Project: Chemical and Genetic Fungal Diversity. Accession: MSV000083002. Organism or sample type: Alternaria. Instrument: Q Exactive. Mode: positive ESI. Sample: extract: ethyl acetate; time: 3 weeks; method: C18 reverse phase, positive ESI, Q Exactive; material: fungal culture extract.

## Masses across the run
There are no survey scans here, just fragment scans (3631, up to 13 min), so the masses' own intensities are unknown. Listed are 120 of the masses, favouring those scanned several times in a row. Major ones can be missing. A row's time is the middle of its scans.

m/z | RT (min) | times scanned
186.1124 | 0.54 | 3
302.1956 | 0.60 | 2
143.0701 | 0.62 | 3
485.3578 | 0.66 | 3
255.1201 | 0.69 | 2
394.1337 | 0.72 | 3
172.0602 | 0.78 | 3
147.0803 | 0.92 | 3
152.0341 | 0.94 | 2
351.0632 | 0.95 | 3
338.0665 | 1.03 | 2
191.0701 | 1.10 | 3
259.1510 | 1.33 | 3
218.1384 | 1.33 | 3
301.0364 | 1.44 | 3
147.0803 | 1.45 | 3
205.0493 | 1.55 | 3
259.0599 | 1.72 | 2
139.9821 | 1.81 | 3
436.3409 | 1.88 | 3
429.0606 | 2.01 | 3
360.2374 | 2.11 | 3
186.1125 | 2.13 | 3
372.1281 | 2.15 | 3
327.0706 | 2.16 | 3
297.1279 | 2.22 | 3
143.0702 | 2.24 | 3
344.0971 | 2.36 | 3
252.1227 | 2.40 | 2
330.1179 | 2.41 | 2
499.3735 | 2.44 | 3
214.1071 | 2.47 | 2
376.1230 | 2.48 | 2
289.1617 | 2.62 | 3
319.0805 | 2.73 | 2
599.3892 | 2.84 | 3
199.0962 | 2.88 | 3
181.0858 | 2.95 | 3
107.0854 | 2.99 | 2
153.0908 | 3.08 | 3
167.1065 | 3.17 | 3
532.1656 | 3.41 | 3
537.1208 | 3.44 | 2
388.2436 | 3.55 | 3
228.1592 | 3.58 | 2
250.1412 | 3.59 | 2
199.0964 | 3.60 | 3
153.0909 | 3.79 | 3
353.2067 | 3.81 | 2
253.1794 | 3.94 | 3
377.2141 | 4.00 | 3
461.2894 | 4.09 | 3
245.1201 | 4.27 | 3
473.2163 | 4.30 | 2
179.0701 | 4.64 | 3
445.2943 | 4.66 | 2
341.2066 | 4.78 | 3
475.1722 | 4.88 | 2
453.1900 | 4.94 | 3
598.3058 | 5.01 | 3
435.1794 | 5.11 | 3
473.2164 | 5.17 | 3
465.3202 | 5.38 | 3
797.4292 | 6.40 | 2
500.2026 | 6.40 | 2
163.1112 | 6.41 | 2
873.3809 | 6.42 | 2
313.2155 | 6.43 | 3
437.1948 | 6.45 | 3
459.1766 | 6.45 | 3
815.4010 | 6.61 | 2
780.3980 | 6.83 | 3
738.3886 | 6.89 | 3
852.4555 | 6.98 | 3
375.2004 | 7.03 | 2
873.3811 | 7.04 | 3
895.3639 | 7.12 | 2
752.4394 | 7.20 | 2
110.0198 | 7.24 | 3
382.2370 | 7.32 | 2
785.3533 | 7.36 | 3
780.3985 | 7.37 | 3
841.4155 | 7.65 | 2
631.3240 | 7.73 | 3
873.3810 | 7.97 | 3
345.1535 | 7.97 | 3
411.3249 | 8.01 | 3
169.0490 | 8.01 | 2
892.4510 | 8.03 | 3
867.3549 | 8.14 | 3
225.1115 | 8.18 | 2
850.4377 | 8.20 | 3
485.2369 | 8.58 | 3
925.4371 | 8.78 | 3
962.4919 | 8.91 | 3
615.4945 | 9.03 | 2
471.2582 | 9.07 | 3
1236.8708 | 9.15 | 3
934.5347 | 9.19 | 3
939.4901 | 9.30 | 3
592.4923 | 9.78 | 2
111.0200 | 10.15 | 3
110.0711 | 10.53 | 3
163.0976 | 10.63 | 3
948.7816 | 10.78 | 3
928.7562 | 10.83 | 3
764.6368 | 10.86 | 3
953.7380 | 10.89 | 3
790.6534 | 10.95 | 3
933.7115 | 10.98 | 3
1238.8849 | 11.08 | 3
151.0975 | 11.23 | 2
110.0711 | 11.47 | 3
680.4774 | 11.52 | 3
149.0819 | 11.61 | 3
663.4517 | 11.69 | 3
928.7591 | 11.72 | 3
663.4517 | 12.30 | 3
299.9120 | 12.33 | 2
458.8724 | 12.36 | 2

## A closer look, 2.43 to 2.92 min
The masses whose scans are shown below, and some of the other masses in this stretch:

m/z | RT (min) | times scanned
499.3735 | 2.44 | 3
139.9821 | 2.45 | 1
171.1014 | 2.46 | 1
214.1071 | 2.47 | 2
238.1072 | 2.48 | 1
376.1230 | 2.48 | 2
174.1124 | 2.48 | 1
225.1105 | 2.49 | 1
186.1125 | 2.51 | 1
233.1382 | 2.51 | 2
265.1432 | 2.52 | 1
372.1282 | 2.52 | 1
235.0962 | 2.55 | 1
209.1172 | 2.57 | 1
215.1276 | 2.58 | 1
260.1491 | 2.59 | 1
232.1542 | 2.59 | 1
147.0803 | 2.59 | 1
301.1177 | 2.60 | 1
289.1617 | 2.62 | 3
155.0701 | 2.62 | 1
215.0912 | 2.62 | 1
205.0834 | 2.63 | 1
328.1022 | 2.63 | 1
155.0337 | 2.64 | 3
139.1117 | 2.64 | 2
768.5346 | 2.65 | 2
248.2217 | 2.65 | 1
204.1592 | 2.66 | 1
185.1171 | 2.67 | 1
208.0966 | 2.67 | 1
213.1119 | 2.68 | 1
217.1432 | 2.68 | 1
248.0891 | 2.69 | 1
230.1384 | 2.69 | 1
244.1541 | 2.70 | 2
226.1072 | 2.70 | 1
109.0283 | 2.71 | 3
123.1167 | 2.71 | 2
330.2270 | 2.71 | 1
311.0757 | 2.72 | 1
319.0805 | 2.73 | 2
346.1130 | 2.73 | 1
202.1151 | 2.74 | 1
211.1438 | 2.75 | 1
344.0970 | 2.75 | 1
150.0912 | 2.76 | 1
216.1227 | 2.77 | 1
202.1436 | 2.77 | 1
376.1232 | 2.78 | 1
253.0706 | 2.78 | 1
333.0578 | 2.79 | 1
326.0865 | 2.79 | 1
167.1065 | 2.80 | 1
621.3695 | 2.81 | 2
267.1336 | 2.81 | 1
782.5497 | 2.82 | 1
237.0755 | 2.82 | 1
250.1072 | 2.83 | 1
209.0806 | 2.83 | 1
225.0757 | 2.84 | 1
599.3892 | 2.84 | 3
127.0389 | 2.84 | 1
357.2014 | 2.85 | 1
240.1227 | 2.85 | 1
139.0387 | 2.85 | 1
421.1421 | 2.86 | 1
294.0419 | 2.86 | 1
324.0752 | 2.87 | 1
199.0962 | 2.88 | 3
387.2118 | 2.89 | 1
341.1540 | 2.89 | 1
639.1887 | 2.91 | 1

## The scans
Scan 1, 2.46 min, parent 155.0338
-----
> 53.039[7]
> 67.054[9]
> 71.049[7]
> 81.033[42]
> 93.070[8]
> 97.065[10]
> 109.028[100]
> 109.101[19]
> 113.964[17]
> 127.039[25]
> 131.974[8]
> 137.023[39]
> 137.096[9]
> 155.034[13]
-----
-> Ion C7H7O4+, likely [M+H]+ of C7H6O4; structure open.
Peak assignments: m/z 155.034 C7H7O4+ (precursor) | m/z 137.023 C7H5O3+ loss of H2O | m/z 127.039 C6H7O3+ loss of CO | m/z 109.028 C6H5O2+ loss of CH2O2 | m/z 81.033 C5H5O+ loss of C2H2O3 | m/z 71.049 C4H7O+ loss of C3O3 | m/z 67.054 C5H7+ loss of C2O4 | m/z 53.039 C4H5+

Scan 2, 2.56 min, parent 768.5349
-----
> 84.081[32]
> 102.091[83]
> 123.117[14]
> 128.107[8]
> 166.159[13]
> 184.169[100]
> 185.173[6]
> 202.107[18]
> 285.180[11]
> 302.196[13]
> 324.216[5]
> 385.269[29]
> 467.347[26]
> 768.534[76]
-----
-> By mass alone: 166.159 C11H20N+, 128.107 C7H14NO+, 123.117 C9H15+, 102.091 C5H12NO+, 84.081 C5H10N+. No formula scored well. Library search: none.

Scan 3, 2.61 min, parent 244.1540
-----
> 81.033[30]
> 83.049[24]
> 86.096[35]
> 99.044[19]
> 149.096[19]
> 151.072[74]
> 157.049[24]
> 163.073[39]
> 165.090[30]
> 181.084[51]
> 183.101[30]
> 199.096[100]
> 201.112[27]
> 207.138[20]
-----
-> Composition C12H22NO4+; not identified further.
Peak assignments: m/z 201.112 C10H17O4+ loss of C2H5N | m/z 199.096 C10H15O4+ loss of C2H7N | m/z 183.101 C10H15O3+ loss of C2H7NO | m/z 165.090 C10H13O2+ | m/z 157.049 C7H9O4+ loss of C5H13N | m/z 149.096 C10H13O+ | m/z 99.044 C5H7O2+ | m/z 83.049 C5H7O+ | m/z 81.033 C5H5O+

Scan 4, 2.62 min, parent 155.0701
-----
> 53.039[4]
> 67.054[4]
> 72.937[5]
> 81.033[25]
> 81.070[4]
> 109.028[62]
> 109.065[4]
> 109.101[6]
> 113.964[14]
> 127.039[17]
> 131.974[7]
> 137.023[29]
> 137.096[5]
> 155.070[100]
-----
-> Composition C8H11O3+; not identified further.
Peak assignments: m/z 155.070 C8H11O3+ (precursor) | m/z 127.039 C6H7O3+ loss of C2H4 | m/z 109.065 C7H9O+ loss of CH2O2 | m/z 109.028 C6H5O2+ loss of C2H6O | m/z 81.070 C6H9+ loss of C2H2O3 | m/z 81.033 C5H5O+ loss of C3H6O2 | m/z 67.054 C5H7+ loss of C3H4O3 | m/z 53.039 C4H5+

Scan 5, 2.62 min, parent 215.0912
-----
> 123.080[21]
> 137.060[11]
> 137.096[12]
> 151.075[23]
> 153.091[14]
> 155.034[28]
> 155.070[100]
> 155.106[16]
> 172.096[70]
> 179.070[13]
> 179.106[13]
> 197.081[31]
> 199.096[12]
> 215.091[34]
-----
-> Ion C10H15O5+, likely [M+H]+ of C10H14O5; structure open.
Peak assignments: m/z 215.091 C10H15O5+ (precursor) | m/z 197.081 C10H13O4+ loss of H2O | m/z 179.070 C10H11O3+ loss of 2 H2O | m/z 155.070 C8H11O3+ loss of C2H4O2 | m/z 155.034 C7H7O4+ loss of C3H8O | m/z 153.091 C9H13O2+ loss of CH2O3 | m/z 151.075 C9H11O2+ loss of CH2O2 + H2O | m/z 137.096 C9H13O+ loss of CH2O4 | m/z 137.060 C8H9O2+ loss of C2H6O3 | m/z 123.080 C8H11O+ loss of C2H4O4

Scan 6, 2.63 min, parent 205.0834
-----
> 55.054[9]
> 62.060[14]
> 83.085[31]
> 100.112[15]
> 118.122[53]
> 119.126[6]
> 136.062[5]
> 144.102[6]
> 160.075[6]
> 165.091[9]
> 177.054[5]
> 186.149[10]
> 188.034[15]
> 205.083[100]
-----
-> Best ion formula, uncertain: C10H14NaO3+. A better scan would help confirm this.

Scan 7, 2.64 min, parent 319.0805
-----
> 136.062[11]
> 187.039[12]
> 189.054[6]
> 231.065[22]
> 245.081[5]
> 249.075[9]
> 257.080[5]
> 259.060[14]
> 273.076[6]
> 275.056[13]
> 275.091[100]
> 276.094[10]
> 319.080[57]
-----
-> Ion C16H15O7+, likely [M+H]+ of C16H14O7; structure open.
Peak assignments: m/z 319.080 C16H15O7+ (precursor) | m/z 275.091 C15H15O5+ loss of CO2 | m/z 273.076 C15H13O5+ loss of CH2O2 | m/z 259.060 C14H11O5+ loss of C2H4O2 | m/z 257.080 C15H13O4+ loss of CH2O3 | m/z 249.075 C13H13O5+ loss of C3H2O2 | m/z 245.081 C14H13O4+ loss of C2H2O3 | m/z 231.065 C13H11O4+ loss of C3H4O3 | m/z 189.054 C11H9O3+ | m/z 187.039 C11H7O3+

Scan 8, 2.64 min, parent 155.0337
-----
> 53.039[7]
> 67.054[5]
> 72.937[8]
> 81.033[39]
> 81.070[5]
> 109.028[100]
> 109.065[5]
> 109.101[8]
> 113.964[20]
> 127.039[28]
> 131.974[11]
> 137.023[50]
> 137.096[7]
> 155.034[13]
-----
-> Composition C7H7O4+; not identified further.
Peak assignments: m/z 155.034 C7H7O4+ (precursor) | m/z 137.023 C7H5O3+ loss of H2O | m/z 127.039 C6H7O3+ loss of CO | m/z 109.028 C6H5O2+ loss of CH2O2 | m/z 81.033 C5H5O+ loss of C2H2O3 | m/z 67.054 C5H7+ loss of C2O4 | m/z 53.039 C4H5+

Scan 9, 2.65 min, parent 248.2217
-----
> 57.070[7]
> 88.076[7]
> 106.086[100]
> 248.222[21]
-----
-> Ion C13H30NO3+, likely [M+H]+ of C13H29NO3; structure open.
Peak assignments: m/z 248.222 C13H30NO3+ (precursor) | m/z 106.086 C4H12NO2+ | m/z 88.076 C4H10NO+ | m/z 57.070 C4H9+

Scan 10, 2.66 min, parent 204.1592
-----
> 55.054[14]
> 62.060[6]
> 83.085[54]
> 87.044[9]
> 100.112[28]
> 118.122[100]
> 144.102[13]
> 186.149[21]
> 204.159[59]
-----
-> Composition C10H22NO3+; not identified further.
Peak assignments: m/z 204.159 C10H22NO3+ (precursor) | m/z 186.149 C10H20NO2+ loss of H2O | m/z 144.102 C7H14NO2+ loss of C3H8O | m/z 118.122 C6H16NO+ loss of C4H6O2 | m/z 100.112 C6H14N+ | m/z 87.044 C4H7O2+ | m/z 83.085 C6H11+ | m/z 62.060 C2H8NO+ | m/z 55.054 C4H7+

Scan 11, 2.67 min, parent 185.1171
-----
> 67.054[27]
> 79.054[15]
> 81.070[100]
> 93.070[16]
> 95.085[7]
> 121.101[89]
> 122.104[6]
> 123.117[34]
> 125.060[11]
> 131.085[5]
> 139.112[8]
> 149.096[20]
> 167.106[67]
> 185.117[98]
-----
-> Composition C10H17O3+; not identified further.
Peak assignments: m/z 185.117 C10H17O3+ (precursor) | m/z 167.106 C10H15O2+ loss of H2O | m/z 149.096 C10H13O+ loss of 2 H2O | m/z 139.112 C9H15O+ loss of CH2O2 | m/z 131.085 C10H11+ loss of 3 H2O | m/z 125.060 C7H9O2+ loss of C3H8O | m/z 123.117 C9H15+ loss of CH2O3 | m/z 121.101 C9H13+ loss of CH2O2 + H2O | m/z 95.085 C7H11+ loss of C3H6O3 | m/z 93.070 C7H9+ loss of C3H8O3 | m/z 81.070 C6H9+ | m/z 79.054 C6H7+ | m/z 67.054 C5H7+

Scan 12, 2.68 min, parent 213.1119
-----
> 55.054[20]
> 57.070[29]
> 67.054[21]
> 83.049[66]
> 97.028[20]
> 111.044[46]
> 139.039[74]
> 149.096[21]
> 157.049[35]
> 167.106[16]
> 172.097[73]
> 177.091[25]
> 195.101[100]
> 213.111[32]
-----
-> Mass differences fit H2O to 195.101, 2 H2O to 177.091, C4H8 to 157.049, CH2O2 + H2O to 149.096. By mass alone: 172.097 C8H14NO3+, 157.049 C7H9O4+, 149.096 C10H13O+, 139.039 C7H7O3+, 111.044 C6H7O2+, 97.028 C5H5O2+, 83.049 C5H7O+, 67.054 C5H7+, 57.070 C4H9+, 55.054 C4H7+. No formula scored well. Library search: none.

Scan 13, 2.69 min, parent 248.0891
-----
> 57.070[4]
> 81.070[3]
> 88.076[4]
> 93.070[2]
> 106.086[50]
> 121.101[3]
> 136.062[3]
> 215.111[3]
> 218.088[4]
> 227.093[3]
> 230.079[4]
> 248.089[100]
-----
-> Ion C11H15NNaO4+, likely [M+Na]+ of C11H15NO4; structure open.
Peak assignments: m/z 248.089 C11H15NNaO4+ (precursor) | m/z 230.079 C11H13NNaO3+ loss of H2O | m/z 121.101 C9H13+ | m/z 106.086 C4H12NO2+ | m/z 93.070 C7H9+ | m/z 88.076 C4H10NO+ | m/z 81.070 C6H9+ | m/z 57.070 C4H9+

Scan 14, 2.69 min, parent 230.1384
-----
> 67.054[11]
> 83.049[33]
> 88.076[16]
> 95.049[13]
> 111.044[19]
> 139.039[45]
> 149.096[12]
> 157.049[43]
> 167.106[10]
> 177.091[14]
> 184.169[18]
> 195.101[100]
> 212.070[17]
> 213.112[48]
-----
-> Ion C11H20NO4+, likely [M+NH4]+ of C11H16O4; structure open.
Peak assignments: m/z 213.112 C11H17O4+ loss of NH3 | m/z 195.101 C11H15O3+ loss of H2O + NH3 | m/z 177.091 C11H13O2+ loss of 2 H2O + NH3 | m/z 167.106 C10H15O2+ loss of CH5NO2 | m/z 157.049 C7H9O4+ loss of C4H11N | m/z 149.096 C10H13O+ | m/z 111.044 C6H7O2+ | m/z 95.049 C6H7O+ | m/z 83.049 C5H7O+ | m/z 67.054 C5H7+

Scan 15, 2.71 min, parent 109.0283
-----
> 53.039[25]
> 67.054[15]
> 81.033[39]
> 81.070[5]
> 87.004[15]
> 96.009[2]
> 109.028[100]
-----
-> Tentatively 5-Hydroxymethyl-2-furancarboxaldehyde, O=Cc1ccc(CO)o1 or a related isomer (C6H6O3, [M+H-H2O]+).
Peak assignments: m/z 109.028 C6H5O2+ (precursor) | m/z 81.033 C5H5O+ loss of CO | m/z 53.039 C4H5+ loss of C2O2
Structure candidates, most likely first: 0.27 5-Hydroxymethyl-2-furancarboxaldehyde, O=Cc1ccc(CO)o1 as [M+H-H2O]+ | 0.04 1,4-benzoquinone, O=C1C=CC(=O)C=C1 as [M+H]+ | 0.69 none of these

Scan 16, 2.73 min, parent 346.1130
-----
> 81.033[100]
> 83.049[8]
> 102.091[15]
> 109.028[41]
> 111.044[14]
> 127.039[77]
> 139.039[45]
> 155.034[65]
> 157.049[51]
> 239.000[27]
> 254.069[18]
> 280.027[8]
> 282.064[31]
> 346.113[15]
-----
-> Ion C14H20NO9+, likely [M+NH4]+ of C14H16O9; structure open.
Peak assignments: m/z 346.113 C14H20NO9+ (precursor) | m/z 157.049 C7H9O4+ | m/z 155.034 C7H7O4+ | m/z 139.039 C7H7O3+ | m/z 127.039 C6H7O3+ | m/z 111.044 C6H7O2+ | m/z 109.028 C6H5O2+ | m/z 83.049 C5H7O+ | m/z 81.033 C5H5O+

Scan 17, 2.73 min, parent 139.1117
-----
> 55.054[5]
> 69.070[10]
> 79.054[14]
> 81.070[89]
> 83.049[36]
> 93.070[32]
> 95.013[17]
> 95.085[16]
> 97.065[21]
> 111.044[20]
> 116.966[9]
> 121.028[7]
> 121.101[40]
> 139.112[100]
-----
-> Composition C9H15O+; not identified further.
Peak assignments: m/z 139.112 C9H15O+ (precursor) | m/z 121.101 C9H13+ loss of H2O | m/z 97.065 C6H9O+ loss of C3H6 | m/z 95.085 C7H11+ loss of C2H4O | m/z 93.070 C7H9+ loss of C2H6O | m/z 83.049 C5H7O+ loss of C4H8 | m/z 81.070 C6H9+ loss of C3H6O | m/z 79.054 C6H7+ loss of C3H8O | m/z 69.070 C5H9+ loss of C4H6O | m/z 55.054 C4H7+ loss of C5H8O

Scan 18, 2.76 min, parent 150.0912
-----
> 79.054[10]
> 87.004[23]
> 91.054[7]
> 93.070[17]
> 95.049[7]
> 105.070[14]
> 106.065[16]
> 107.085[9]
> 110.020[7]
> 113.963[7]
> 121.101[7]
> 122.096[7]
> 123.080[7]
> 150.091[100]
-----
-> Composition C9H12NO+; not identified further.
Peak assignments: m/z 150.091 C9H12NO+ (precursor) | m/z 123.080 C8H11O+ loss of HCN | m/z 122.096 C8H12N+ loss of CO | m/z 107.085 C8H11+ loss of HNCO | m/z 106.065 C7H8N+ loss of C2H4O | m/z 105.070 C8H9+ loss of CH3NO | m/z 95.049 C6H7O+ loss of C3H5N | m/z 93.070 C7H9+ loss of C2H3NO | m/z 91.054 C7H7+ loss of C2H5NO | m/z 79.054 C6H7+ loss of C3H5NO

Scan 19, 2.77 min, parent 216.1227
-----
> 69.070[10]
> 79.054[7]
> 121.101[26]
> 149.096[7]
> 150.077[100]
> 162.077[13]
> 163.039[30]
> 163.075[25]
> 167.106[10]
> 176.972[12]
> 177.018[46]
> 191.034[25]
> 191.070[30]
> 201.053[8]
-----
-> Best ion formula, uncertain: C10H18NO4+.

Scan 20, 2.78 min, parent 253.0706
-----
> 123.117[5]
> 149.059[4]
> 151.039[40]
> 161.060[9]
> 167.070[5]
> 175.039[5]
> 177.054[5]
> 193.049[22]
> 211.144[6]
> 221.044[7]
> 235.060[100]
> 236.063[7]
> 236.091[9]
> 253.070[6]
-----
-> Ion C12H13O6+, likely [M+H]+ of C12H12O6; structure open.
Peak assignments: m/z 253.070 C12H13O6+ (precursor) | m/z 235.060 C12H11O5+ loss of H2O | m/z 221.044 C11H9O5+ loss of CH4O | m/z 193.049 C10H9O4+ loss of C2H4O2 | m/z 177.054 C10H9O3+ loss of C2H4O3 | m/z 175.039 C10H7O3+ loss of C2H6O3 | m/z 167.070 C9H11O3+ loss of C3H2O3 | m/z 161.060 C10H9O2+ loss of C2H4O4 | m/z 151.039 C8H7O3+ | m/z 149.059 C9H9O2+
Structure candidates for C12H12O6 [M+H]+, most likely first: 0.10 Cc1cc(O)cc2c1C(=O)CC(O)(CC(=O)O)O2 (in silico) | 0.06 5-(2,4-dihydroxy-6-methylphenyl)-3,5-dioxopentanoic acid, Cc1cc(O)cc(O)c1C(=O)CC(=O)CC(=O)O | 0.06 CC1(O)CC(=O)c2c(CC(=O)O)cc(O)cc2O1 (in silico) | 0.78 none of these

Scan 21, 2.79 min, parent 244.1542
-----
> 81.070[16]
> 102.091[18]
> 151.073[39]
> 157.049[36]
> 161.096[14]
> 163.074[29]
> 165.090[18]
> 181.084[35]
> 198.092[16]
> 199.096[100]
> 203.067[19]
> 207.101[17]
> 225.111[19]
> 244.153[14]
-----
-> Ion C12H22NO4+, likely [M+NH4]+ of C12H18O4; structure open.
Peak assignments: m/z 244.153 C12H22NO4+ (precursor) | m/z 199.096 C10H15O4+ loss of C2H7N | m/z 165.090 C10H13O2+ | m/z 161.096 C11H13O+ | m/z 157.049 C7H9O4+ loss of C5H13N | m/z 81.070 C6H9+

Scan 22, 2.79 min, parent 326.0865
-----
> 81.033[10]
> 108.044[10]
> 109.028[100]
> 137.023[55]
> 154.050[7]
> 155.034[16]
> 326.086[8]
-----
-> Best ion formula, uncertain: C14H16NO8+.
Peak assignments: m/z 326.086 C14H16NO8+ (precursor) | m/z 155.034 C7H7O4+ | m/z 154.050 C7H8NO3+ | m/z 137.023 C7H5O3+ | m/z 109.028 C6H5O2+ | m/z 108.044 C6H6NO+ | m/z 81.033 C5H5O+

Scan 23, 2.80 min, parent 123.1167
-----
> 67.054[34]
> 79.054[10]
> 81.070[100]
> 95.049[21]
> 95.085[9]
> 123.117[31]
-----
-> Composition C9H15+; not identified further.
Peak assignments: m/z 123.117 C9H15+ (precursor) | m/z 95.085 C7H11+ loss of C2H4 | m/z 81.070 C6H9+ loss of C3H6 | m/z 79.054 C6H7+ loss of C3H8 | m/z 67.054 C5H7+ loss of C4H8

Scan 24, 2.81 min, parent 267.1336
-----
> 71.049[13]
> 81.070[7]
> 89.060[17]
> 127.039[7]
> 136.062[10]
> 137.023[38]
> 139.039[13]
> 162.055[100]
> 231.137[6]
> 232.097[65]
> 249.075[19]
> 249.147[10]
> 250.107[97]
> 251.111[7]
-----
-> Ion C13H19N2O4+, likely [M+NH4]+ of C13H15NO4; structure open.
Peak assignments: m/z 250.107 C13H16NO4+ loss of NH3 | m/z 232.097 C13H14NO3+ loss of H2O + NH3 | m/z 162.055 C9H8NO2+ | m/z 139.039 C7H7O3+ | m/z 137.023 C7H5O3+ | m/z 127.039 C6H7O3+ | m/z 89.060 C4H9O2+ | m/z 81.070 C6H9+ | m/z 71.049 C4H7O+

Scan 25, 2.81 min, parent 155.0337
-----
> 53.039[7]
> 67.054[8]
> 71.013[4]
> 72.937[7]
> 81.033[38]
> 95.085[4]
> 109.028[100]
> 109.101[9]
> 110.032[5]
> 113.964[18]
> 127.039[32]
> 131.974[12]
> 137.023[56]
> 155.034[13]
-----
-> Composition C7H7O4+; not identified further.
Peak assignments: m/z 155.034 C7H7O4+ (precursor) | m/z 137.023 C7H5O3+ loss of H2O | m/z 127.039 C6H7O3+ loss of CO | m/z 109.028 C6H5O2+ loss of CH2O2 | m/z 81.033 C5H5O+ loss of C2H2O3 | m/z 71.013 C3H3O2+ loss of C4H4O2 | m/z 67.054 C5H7+ loss of C2O4 | m/z 53.039 C4H5+

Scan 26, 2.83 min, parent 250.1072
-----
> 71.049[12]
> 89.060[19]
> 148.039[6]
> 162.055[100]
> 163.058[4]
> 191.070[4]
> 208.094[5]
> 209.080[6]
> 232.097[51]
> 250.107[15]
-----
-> Comes out with scan 24, and the two masses fit one molecule, C13H15NO4, as [M+NH4]+ there and [M+H]+ here. So this ion is probably C13H16NO4+.
Peak assignments: m/z 250.107 C13H16NO4+ (precursor) | m/z 232.097 C13H14NO3+ loss of H2O | m/z 209.080 C11H13O4+ loss of C2H3N | m/z 191.070 C11H11O3+ loss of C2H5NO | m/z 162.055 C9H8NO2+ loss of C4H8O2 | m/z 148.039 C8H6NO2+ | m/z 89.060 C4H9O2+ | m/z 71.049 C4H7O+

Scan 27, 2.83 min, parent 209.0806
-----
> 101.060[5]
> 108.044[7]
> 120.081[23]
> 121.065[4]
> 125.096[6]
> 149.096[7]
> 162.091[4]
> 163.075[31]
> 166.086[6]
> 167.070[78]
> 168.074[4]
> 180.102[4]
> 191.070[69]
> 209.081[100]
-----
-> C11H13O4+ fits the precursor's mass; [M+H]+ of C11H12O4. Structure not assigned.
Peak assignments: m/z 209.081 C11H13O4+ (precursor) | m/z 191.070 C11H11O3+ loss of H2O | m/z 167.070 C9H11O3+ loss of C2H2O | m/z 163.075 C10H11O2+ loss of CH2O2 | m/z 125.096 C8H13O+ loss of C3O3 | m/z 121.065 C8H9O+ loss of C3H4O3 | m/z 101.060 C5H9O2+

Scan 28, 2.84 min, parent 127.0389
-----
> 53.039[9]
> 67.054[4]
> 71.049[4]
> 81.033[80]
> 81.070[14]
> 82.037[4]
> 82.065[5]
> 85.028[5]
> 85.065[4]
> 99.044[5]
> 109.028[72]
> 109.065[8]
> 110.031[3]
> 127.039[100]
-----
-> Composition C6H7O3+; not identified further.
Peak assignments: m/z 127.039 C6H7O3+ (precursor) | m/z 109.028 C6H5O2+ loss of H2O | m/z 99.044 C5H7O2+ loss of CO | m/z 85.028 C4H5O2+ loss of C2H2O | m/z 81.033 C5H5O+ loss of CH2O2 | m/z 71.049 C4H7O+ loss of C2O2 | m/z 53.039 C4H5+ loss of C2H2O3

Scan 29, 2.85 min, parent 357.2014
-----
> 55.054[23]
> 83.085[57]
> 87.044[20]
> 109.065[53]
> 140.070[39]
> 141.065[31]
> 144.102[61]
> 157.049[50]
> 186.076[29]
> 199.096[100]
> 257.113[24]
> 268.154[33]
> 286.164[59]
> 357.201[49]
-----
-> Best ion formula, uncertain: C17H29N2O6+.
Peak assignments: m/z 357.201 C17H29N2O6+ (precursor) | m/z 286.164 C14H24NO5+ loss of C3H5NO | m/z 268.154 C14H22NO4+ loss of C3H7NO2 | m/z 257.113 C11H17N2O5+ | m/z 199.096 C10H15O4+ | m/z 186.076 C8H12NO4+ | m/z 157.049 C7H9O4+ | m/z 144.102 C7H14NO2+ | m/z 141.065 C6H9N2O2+ | m/z 140.070 C7H10NO2+ | m/z 109.065 C7H9O+ | m/z 87.044 C4H7O2+ | m/z 83.085 C6H11+ | m/z 55.054 C4H7+

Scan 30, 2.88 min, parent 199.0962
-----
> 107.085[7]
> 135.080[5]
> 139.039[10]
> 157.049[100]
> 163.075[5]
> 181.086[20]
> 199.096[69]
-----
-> Composition C10H15O4+; not identified further.
Peak assignments: m/z 199.096 C10H15O4+ (precursor) | m/z 181.086 C10H13O3+ loss of H2O | m/z 163.075 C10H11O2+ loss of 2 H2O | m/z 157.049 C7H9O4+ loss of C3H6 | m/z 139.039 C7H7O3+ loss of C3H8O | m/z 135.080 C9H11O+ loss of CH2O2 + H2O | m/z 107.085 C8H11+ loss of C2H4O4

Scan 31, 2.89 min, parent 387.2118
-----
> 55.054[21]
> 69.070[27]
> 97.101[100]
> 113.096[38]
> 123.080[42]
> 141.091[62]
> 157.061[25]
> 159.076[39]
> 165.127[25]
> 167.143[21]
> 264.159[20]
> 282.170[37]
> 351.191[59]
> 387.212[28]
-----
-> Formula C18H30N2O7 ([M+H]+), rings plus double bonds: 5. No structure assigned.
Peak assignments: m/z 387.212 C18H31N2O7+ (precursor) | m/z 351.191 C18H27N2O5+ loss of 2 H2O | m/z 282.170 C15H24NO4+ | m/z 264.159 C15H22NO3+ | m/z 167.143 C11H19O+ | m/z 165.127 C11H17O+ | m/z 159.076 C6H11N2O3+ | m/z 157.061 C6H9N2O3+ | m/z 141.091 C8H13O2+ | m/z 123.080 C8H11O+ | m/z 113.096 C7H13O+ | m/z 97.101 C7H13+ | m/z 69.070 C5H9+ | m/z 55.054 C4H7+

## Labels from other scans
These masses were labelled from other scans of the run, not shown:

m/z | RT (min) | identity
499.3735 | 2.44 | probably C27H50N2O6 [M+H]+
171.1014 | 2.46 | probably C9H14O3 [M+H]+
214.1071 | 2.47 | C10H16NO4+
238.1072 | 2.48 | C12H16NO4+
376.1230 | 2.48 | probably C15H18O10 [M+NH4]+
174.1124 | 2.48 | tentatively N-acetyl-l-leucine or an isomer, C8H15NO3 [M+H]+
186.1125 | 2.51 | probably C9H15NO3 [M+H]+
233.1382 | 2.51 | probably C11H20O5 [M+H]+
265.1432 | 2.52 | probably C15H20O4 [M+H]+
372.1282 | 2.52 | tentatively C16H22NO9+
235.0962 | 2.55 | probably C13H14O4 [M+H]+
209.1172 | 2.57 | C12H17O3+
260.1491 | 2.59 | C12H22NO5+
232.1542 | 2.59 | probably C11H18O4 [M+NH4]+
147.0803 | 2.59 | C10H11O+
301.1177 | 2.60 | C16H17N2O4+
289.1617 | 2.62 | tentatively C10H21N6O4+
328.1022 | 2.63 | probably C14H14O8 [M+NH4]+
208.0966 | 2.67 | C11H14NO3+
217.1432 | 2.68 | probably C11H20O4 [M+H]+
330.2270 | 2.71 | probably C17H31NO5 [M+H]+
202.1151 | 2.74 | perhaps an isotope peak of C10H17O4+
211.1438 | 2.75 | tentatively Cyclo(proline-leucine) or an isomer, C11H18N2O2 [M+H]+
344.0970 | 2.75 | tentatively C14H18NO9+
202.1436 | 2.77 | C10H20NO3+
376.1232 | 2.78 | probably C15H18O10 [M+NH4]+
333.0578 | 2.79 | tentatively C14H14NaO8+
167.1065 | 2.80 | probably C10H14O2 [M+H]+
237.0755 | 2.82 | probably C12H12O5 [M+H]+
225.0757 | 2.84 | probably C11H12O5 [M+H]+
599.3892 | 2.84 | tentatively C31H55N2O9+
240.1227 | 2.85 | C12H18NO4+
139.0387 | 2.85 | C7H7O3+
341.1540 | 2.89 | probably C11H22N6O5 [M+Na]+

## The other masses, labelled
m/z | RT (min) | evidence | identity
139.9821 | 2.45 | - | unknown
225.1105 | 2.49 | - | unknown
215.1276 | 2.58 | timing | probably [M+H]+ of the molecule that gives 232.1542 (C11H18O4)
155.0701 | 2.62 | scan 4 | C8H11O3+
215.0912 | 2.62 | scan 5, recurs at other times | probably C10H14O5 [M+H]+ (perhaps background, or a peak's tail)
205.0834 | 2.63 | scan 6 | tentatively C10H14NaO3+
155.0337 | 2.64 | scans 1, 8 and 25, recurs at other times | probably C7H6O4 [M+H]+ (perhaps background, or a peak's tail)
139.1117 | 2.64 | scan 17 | C9H15O+
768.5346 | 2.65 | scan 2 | unknown
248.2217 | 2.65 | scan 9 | probably C13H29NO3 [M+H]+
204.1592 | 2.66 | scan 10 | C10H22NO3+
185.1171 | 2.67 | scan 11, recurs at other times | C10H17O3+ (perhaps background, or a peak's tail)
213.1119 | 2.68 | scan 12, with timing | probably [M+H]+ of the molecule that gives 230.1384 (C11H16O4)
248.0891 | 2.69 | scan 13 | probably C11H15NO4 [M+Na]+
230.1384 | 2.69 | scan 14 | probably C11H16O4 [M+NH4]+
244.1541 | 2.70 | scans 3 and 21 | probably C12H18O4 [M+NH4]+
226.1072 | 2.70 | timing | probably [M+H]+ of the molecule that gives 248.0891 (C11H15NO4)
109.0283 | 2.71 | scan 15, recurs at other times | tentatively 5-Hydroxymethyl-2-furancarboxaldehyde or an isomer, C6H6O3 [M+H-H2O]+ (perhaps background, or a peak's tail)
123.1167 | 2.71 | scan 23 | C9H15+
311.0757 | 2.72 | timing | probably [M+H-H2O]+ of the molecule that gives 346.1130 (C14H16O9)
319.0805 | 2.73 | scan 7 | probably C16H14O7 [M+H]+
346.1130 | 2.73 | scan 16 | probably C14H16O9 [M+NH4]+
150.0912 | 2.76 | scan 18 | C9H12NO+
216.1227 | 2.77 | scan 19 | tentatively C10H18NO4+
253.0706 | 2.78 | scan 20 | probably C12H12O6 [M+H]+
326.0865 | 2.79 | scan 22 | tentatively C14H16NO8+
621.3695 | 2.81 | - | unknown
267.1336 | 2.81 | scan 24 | probably C13H15NO4 [M+NH4]+
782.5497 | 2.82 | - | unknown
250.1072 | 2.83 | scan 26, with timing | probably [M+H]+ of the molecule that gives 267.1336 (C13H15NO4)
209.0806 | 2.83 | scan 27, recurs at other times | probably C11H12O4 [M+H]+ (perhaps background, or a peak's tail)
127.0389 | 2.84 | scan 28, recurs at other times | C6H7O3+ (perhaps background, or a peak's tail)
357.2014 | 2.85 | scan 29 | tentatively C17H29N2O6+
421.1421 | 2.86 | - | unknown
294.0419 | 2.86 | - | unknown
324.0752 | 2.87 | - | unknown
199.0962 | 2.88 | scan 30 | C10H15O4+
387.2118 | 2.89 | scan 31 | probably C18H30N2O7 [M+H]+
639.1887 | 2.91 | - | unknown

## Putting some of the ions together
- At 2.59 min, 2 masses probably come from one molecule, C11H18O4: 232.1542 [M+NH4]+ and 215.1276 [M+H]+.
- At 2.69 min, 2 masses probably come from one molecule, C11H15NO4: 248.0891 [M+Na]+ and 226.1072 [M+H]+.
- At 2.69 min, 2 masses probably come from one molecule, C11H16O4: 230.1384 [M+NH4]+ and 213.1119 [M+H]+.
- At 2.73 min, 2 masses probably come from one molecule, C14H16O9: 346.1130 [M+NH4]+ and 311.0757 [M+H-H2O]+.
- At 2.81 min, 2 masses probably come from one molecule, C13H15NO4: 267.1336 [M+NH4]+ and 250.1072 [M+H]+.